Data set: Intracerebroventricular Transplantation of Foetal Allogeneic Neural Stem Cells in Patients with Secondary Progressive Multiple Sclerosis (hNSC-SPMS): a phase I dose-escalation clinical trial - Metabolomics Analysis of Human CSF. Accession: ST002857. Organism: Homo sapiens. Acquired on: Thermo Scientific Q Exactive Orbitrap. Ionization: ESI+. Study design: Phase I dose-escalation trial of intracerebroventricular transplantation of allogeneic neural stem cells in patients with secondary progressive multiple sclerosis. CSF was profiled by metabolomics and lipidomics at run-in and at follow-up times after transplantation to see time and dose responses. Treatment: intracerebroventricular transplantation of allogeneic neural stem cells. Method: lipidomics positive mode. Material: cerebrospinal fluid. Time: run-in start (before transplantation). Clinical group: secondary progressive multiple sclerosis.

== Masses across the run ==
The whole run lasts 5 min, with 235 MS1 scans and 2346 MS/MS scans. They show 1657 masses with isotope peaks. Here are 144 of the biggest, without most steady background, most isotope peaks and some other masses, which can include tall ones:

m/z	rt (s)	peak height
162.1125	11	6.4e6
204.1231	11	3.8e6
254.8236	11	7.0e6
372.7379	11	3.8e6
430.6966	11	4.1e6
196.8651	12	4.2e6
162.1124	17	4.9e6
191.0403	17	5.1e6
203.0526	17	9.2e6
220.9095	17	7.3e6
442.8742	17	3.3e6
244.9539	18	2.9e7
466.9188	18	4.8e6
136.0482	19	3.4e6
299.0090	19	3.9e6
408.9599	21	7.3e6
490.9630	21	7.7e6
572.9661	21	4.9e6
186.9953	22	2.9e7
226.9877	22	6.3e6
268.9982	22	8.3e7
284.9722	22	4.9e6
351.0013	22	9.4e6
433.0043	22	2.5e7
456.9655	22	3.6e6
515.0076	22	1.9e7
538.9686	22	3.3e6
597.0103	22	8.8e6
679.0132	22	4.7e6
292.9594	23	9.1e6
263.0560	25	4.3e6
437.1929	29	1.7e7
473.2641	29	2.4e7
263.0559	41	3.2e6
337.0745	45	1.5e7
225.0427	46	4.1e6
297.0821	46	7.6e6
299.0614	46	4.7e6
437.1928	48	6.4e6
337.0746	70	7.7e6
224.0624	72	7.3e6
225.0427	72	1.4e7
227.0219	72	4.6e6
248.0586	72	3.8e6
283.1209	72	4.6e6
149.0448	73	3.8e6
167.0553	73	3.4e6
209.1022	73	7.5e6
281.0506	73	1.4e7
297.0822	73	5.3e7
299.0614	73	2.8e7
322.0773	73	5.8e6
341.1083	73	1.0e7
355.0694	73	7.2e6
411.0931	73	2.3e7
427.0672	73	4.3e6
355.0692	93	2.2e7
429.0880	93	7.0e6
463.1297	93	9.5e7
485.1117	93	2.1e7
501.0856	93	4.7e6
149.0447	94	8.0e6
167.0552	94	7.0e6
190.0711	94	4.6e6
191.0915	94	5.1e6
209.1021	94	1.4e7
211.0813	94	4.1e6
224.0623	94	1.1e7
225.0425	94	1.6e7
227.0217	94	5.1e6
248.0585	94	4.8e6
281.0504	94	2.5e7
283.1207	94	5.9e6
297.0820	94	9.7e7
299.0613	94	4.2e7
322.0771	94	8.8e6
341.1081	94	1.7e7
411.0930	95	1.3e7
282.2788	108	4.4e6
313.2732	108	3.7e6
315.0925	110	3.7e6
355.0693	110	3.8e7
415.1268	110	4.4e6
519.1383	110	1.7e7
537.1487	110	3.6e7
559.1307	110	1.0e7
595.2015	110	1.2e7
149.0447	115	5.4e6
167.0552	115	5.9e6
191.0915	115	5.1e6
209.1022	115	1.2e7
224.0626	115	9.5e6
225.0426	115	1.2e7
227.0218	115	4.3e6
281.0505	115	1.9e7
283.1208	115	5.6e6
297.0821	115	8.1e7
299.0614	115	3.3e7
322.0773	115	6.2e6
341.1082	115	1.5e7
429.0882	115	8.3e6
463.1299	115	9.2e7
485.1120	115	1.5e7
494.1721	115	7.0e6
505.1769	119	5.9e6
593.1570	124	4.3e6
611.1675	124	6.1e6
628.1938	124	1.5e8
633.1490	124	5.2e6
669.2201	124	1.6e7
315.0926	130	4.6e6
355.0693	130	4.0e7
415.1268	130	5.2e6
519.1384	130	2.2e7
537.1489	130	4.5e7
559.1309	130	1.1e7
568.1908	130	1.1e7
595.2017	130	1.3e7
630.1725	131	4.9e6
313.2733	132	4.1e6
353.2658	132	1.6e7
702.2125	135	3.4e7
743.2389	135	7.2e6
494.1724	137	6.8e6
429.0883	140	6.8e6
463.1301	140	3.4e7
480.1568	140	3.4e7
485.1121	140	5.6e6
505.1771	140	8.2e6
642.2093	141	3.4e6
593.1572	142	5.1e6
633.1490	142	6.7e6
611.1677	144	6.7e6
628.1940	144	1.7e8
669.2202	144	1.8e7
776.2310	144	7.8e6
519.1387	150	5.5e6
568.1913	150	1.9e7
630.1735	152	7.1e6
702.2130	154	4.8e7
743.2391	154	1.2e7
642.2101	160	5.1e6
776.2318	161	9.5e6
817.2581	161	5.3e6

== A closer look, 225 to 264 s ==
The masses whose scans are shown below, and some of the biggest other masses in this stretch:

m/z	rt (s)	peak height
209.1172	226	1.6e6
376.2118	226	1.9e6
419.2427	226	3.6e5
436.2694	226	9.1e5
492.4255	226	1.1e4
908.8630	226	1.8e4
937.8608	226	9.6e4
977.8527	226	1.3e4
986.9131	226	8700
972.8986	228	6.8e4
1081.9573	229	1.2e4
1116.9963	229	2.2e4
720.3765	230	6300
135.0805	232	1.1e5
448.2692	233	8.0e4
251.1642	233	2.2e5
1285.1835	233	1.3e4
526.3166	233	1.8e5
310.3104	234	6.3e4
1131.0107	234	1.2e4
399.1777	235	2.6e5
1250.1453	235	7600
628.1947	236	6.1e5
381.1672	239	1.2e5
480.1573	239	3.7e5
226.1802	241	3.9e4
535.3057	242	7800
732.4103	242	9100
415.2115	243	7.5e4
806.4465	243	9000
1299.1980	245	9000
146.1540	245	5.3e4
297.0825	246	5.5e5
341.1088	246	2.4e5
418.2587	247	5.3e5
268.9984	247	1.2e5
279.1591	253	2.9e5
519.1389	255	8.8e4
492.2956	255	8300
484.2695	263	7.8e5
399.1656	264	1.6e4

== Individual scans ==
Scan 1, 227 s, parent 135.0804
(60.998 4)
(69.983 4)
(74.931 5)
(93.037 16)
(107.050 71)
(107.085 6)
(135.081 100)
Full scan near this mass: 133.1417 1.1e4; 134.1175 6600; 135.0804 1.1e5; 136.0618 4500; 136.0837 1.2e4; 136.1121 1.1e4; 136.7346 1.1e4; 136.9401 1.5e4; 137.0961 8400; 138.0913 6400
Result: The ion is C9H11O+.
Peak assignments:
- m/z 135.081 precursor
- m/z 107.085 C8H11+ loss of CO
- m/z 107.050 C7H7O+ loss of C2H4

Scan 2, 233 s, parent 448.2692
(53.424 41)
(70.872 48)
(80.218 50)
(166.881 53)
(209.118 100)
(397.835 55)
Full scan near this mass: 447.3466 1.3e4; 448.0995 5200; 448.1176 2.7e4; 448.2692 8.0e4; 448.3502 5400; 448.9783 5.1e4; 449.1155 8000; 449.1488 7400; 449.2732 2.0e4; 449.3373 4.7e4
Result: Best ion formula, uncertain: C25H38NO6+. Much of the strong signal is not assigned to this ion.

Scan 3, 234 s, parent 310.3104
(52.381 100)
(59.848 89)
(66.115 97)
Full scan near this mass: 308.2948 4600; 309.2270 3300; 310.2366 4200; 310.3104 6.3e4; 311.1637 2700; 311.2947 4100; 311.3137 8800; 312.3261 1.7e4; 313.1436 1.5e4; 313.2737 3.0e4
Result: Best ion formula, uncertain: C20H40NO+. This scan alone may not settle the call. Much of the strong signal is not assigned to this ion.

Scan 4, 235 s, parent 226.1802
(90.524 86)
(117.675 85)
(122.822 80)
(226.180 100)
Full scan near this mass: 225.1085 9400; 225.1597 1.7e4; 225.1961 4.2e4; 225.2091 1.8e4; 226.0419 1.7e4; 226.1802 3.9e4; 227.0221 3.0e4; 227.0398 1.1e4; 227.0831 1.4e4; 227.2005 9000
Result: Best ion formula, uncertain: C13H24NO2+. This scan alone may not settle the call. Much of the strong signal is not assigned to this ion. The spectrum may be mixed.

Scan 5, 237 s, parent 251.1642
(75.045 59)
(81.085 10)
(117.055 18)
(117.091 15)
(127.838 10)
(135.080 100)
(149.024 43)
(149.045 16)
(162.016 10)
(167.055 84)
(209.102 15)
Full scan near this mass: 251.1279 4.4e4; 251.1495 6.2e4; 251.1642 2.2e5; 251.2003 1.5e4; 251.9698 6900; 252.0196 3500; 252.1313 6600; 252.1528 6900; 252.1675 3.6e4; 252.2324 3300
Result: Best ion formula, uncertain: C15H23O3+.
Peak assignments:
- m/z 135.080 C9H11O+
- m/z 117.091 C6H13O2+
- m/z 117.055 C5H9O3+
- m/z 75.045 C3H7O2+

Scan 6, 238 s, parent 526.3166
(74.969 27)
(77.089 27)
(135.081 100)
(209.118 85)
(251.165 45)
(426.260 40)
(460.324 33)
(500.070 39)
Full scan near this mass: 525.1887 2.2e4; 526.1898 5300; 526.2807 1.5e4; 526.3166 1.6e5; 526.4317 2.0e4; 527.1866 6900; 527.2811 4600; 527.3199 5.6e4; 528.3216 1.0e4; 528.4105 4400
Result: Ion C31H44NO6+, likely [M+NH4]+ of C31H40O6; structure open. Class: Benzene and substituted derivatives. This scan alone may not settle the call.
Peak assignments:
- m/z 251.165 C15H23O3+
- m/z 209.118 C12H17O3+
- m/z 135.081 C9H11O+
Candidates for C31H40O6 [M+NH4]+, with the chance of each:
- 0.17 CC(C)OCC(O)COc1ccc(C(C)(C)c2ccc(OCC(O)COCc3ccccc3)cc2)cc1 (in silico)
- 0.83 not listed

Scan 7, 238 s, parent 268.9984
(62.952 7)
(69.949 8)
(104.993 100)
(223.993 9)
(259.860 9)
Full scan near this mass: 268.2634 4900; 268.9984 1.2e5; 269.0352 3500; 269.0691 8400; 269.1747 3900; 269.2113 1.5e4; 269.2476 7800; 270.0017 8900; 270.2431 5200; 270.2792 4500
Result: Likely salt cluster ion: C6H9O6Na4+. This scan alone may not settle the call.

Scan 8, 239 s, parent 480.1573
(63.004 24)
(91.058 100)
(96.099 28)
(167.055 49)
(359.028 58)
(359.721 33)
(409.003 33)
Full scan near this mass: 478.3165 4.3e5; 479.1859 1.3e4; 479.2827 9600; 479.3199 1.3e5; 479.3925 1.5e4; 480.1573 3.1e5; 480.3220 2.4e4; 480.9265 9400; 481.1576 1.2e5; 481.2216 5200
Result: Reads as siloxane background ion.

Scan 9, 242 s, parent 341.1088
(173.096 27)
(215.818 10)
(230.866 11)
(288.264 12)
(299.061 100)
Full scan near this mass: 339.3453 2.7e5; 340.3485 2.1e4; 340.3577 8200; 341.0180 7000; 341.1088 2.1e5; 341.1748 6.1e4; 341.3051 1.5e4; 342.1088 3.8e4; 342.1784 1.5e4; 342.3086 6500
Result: Reads as siloxane background ion. This scan alone may not settle the call.

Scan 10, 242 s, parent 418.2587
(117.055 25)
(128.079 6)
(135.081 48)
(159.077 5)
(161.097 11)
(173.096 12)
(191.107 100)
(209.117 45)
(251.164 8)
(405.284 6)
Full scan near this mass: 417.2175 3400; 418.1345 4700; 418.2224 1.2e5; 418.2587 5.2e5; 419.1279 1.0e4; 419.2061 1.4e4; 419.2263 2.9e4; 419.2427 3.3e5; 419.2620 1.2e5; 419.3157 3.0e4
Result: Ion C24H36NO5+, likely [M+NH4]+ of C24H32O5; structure open. Class: Benzene and substituted derivatives.
Peak assignments:
- m/z 251.164 C15H23O3+
- m/z 209.117 C12H17O3+
- m/z 191.107 C12H15O2+
- m/z 173.096 C12H13O+
- m/z 161.097 C11H13O+
- m/z 135.081 C9H11O+
- m/z 117.055 C5H9O3+
Candidates for C24H32O5 [M+NH4]+, with the chance of each:
- 0.27 CCCOCC(O)COc1ccc(C(C)(C)c2ccc(OCC3CO3)cc2)cc1
- 0.16 CC(C)OCC(O)COc1ccc(C(C)(C)c2ccc(OCC3CO3)cc2)cc1 (in silico)
- 0.57 not listed

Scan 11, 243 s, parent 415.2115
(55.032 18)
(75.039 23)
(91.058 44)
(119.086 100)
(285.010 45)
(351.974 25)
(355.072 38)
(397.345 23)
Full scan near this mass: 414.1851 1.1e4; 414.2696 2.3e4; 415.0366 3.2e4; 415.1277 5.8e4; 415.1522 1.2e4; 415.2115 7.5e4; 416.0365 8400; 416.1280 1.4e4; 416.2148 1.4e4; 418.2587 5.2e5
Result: The ion is C24H31O6+. This scan alone may not settle the call. Much of the strong signal is not assigned to this ion. The spectrum may be mixed.

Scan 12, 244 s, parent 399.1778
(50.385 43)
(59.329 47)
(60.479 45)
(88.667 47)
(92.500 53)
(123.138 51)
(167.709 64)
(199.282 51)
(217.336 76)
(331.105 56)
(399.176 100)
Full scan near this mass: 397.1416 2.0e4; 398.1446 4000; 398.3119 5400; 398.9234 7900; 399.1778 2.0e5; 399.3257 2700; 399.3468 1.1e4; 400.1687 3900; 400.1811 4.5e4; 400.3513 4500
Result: Best ion formula, uncertain: C21H28NaO6+. This ion alone may not settle the call. Much of the strong signal is not assigned to this ion.

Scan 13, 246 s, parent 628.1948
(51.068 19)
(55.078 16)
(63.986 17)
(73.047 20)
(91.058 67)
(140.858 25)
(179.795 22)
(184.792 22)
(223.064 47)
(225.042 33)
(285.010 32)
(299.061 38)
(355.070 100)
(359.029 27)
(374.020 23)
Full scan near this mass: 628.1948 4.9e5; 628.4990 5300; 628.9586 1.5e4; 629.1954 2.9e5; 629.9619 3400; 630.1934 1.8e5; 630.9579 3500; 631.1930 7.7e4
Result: Reads as siloxane background ion.

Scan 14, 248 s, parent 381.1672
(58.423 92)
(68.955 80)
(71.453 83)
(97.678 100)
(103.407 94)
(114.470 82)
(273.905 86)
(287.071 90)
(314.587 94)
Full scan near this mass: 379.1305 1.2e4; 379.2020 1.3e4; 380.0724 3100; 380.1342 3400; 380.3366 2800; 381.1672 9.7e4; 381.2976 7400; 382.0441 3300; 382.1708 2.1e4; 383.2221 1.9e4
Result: The ion is C21H26NaO5+. This ion alone may not settle the call. Much of the strong signal is not assigned to this ion.

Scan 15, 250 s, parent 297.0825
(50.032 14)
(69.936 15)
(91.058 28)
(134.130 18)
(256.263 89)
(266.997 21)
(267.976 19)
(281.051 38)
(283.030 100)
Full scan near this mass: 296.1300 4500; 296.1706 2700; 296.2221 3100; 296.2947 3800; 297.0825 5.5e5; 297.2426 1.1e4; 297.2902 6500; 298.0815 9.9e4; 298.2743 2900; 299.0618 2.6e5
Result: Reads as metal adduct ion.

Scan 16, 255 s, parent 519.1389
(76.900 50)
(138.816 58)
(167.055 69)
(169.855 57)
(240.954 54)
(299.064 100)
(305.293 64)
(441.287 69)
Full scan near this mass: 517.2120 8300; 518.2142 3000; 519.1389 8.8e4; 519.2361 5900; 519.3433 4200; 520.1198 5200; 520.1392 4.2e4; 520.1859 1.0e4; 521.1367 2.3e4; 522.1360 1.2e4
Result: Reads as siloxane background ion. This scan alone may not settle the call.

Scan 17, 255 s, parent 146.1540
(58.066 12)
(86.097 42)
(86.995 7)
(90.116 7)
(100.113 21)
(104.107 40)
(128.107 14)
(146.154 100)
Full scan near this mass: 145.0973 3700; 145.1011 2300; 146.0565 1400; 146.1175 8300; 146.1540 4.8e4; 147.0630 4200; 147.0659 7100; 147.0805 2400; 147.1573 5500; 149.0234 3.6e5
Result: Ion C8H20NO+, likely [M+H]+ of C8H19NO; structure open.
Peak assignments:
- m/z 146.154 precursor
- m/z 104.107 C5H14NO+ loss of C3H6
- m/z 100.113 C6H14N+ loss of C2H6O
- m/z 86.097 C5H12N+ loss of C3H8O
- m/z 58.066 C3H8N+ loss of C5H12O

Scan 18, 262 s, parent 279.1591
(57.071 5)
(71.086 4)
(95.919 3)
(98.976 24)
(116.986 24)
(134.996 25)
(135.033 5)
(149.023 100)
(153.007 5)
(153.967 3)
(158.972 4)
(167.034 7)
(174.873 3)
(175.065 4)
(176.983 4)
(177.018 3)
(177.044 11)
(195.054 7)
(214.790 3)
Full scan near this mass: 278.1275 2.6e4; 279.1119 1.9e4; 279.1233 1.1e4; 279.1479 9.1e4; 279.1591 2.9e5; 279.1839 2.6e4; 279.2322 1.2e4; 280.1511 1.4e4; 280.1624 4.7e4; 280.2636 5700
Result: Tentatively MEHP, CCCCC(CC)COC(=O)c1ccccc1C(=O)O (C16H22O4, [M+H]+). Class: Benzene and substituted derivatives.
Peak assignments:
- m/z 167.034 C8H7O4+
- m/z 149.023 C8H5O3+
- m/z 71.086 C5H11+
- m/z 57.071 C4H9+
Candidates for C16H22O4 [M+H]+, with the chance of each:
- 0.54 MEHP, CCCCC(CC)COC(=O)c1ccccc1C(=O)O
- 0.08 Dibutyl phthalate, CCCCOC(=O)c1ccccc1C(=O)OCCCC
- 0.06 Octyl hydrogen phthalate, CCCCCCCCOC(=O)c1ccccc1C(=O)O
- 0.04 Diisobutyl phthalate, CC(C)COC(=O)c1ccccc1C(=O)OCC(C)C
- 0.28 not listed

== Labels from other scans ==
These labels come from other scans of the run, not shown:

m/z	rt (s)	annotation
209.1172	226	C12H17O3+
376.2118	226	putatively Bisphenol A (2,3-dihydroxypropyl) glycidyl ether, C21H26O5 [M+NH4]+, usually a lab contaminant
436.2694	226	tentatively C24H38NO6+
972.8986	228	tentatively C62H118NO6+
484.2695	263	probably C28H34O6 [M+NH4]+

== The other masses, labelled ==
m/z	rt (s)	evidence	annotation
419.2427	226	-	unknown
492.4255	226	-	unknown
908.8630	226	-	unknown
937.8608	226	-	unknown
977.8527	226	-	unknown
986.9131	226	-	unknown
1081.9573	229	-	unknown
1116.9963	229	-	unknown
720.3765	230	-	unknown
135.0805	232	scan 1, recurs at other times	C9H11O+ (perhaps background, or a peak's tail)
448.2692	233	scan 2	tentatively C25H38NO6+ (the spectrum may be mixed)
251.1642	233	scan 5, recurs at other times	tentatively C15H23O3+ (perhaps background, or a peak's tail)
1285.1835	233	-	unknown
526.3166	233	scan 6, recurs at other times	probably C31H40O6 [M+NH4]+ (perhaps background, or a peak's tail)
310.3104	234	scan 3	tentatively C20H40NO+ (the spectrum may be mixed)
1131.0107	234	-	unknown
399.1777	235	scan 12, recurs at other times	tentatively C21H28NaO6+ (the spectrum may be mixed) (perhaps background, or a peak's tail)
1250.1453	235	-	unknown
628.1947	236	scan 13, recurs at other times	probably a siloxane background ion (perhaps background, or a peak's tail)
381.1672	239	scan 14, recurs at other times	probably C21H26NaO5+ (the spectrum may be mixed) (perhaps background, or a peak's tail)
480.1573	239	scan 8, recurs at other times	probably a siloxane background ion (perhaps background, or a peak's tail)
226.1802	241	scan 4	tentatively C13H24NO2+ (the spectrum may be mixed)
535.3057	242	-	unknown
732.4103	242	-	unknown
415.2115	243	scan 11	probably C24H31O6+ (the spectrum may be mixed)
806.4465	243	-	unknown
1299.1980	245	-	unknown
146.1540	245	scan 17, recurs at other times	probably C8H19NO [M+H]+ (perhaps background, or a peak's tail)
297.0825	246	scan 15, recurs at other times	probably a metal adduct ion (perhaps background, or a peak's tail)
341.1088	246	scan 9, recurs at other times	probably a siloxane background ion (perhaps background, or a peak's tail)
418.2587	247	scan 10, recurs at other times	probably C24H32O5 [M+NH4]+ (perhaps background, or a peak's tail)
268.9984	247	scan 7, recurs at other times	probably a salt cluster ion (perhaps background, or a peak's tail)
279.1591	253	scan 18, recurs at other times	tentatively MEHP, C16H22O4 [M+H]+, usually a lab contaminant (perhaps background, or a peak's tail)
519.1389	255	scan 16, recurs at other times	probably a siloxane background ion (perhaps background, or a peak's tail)
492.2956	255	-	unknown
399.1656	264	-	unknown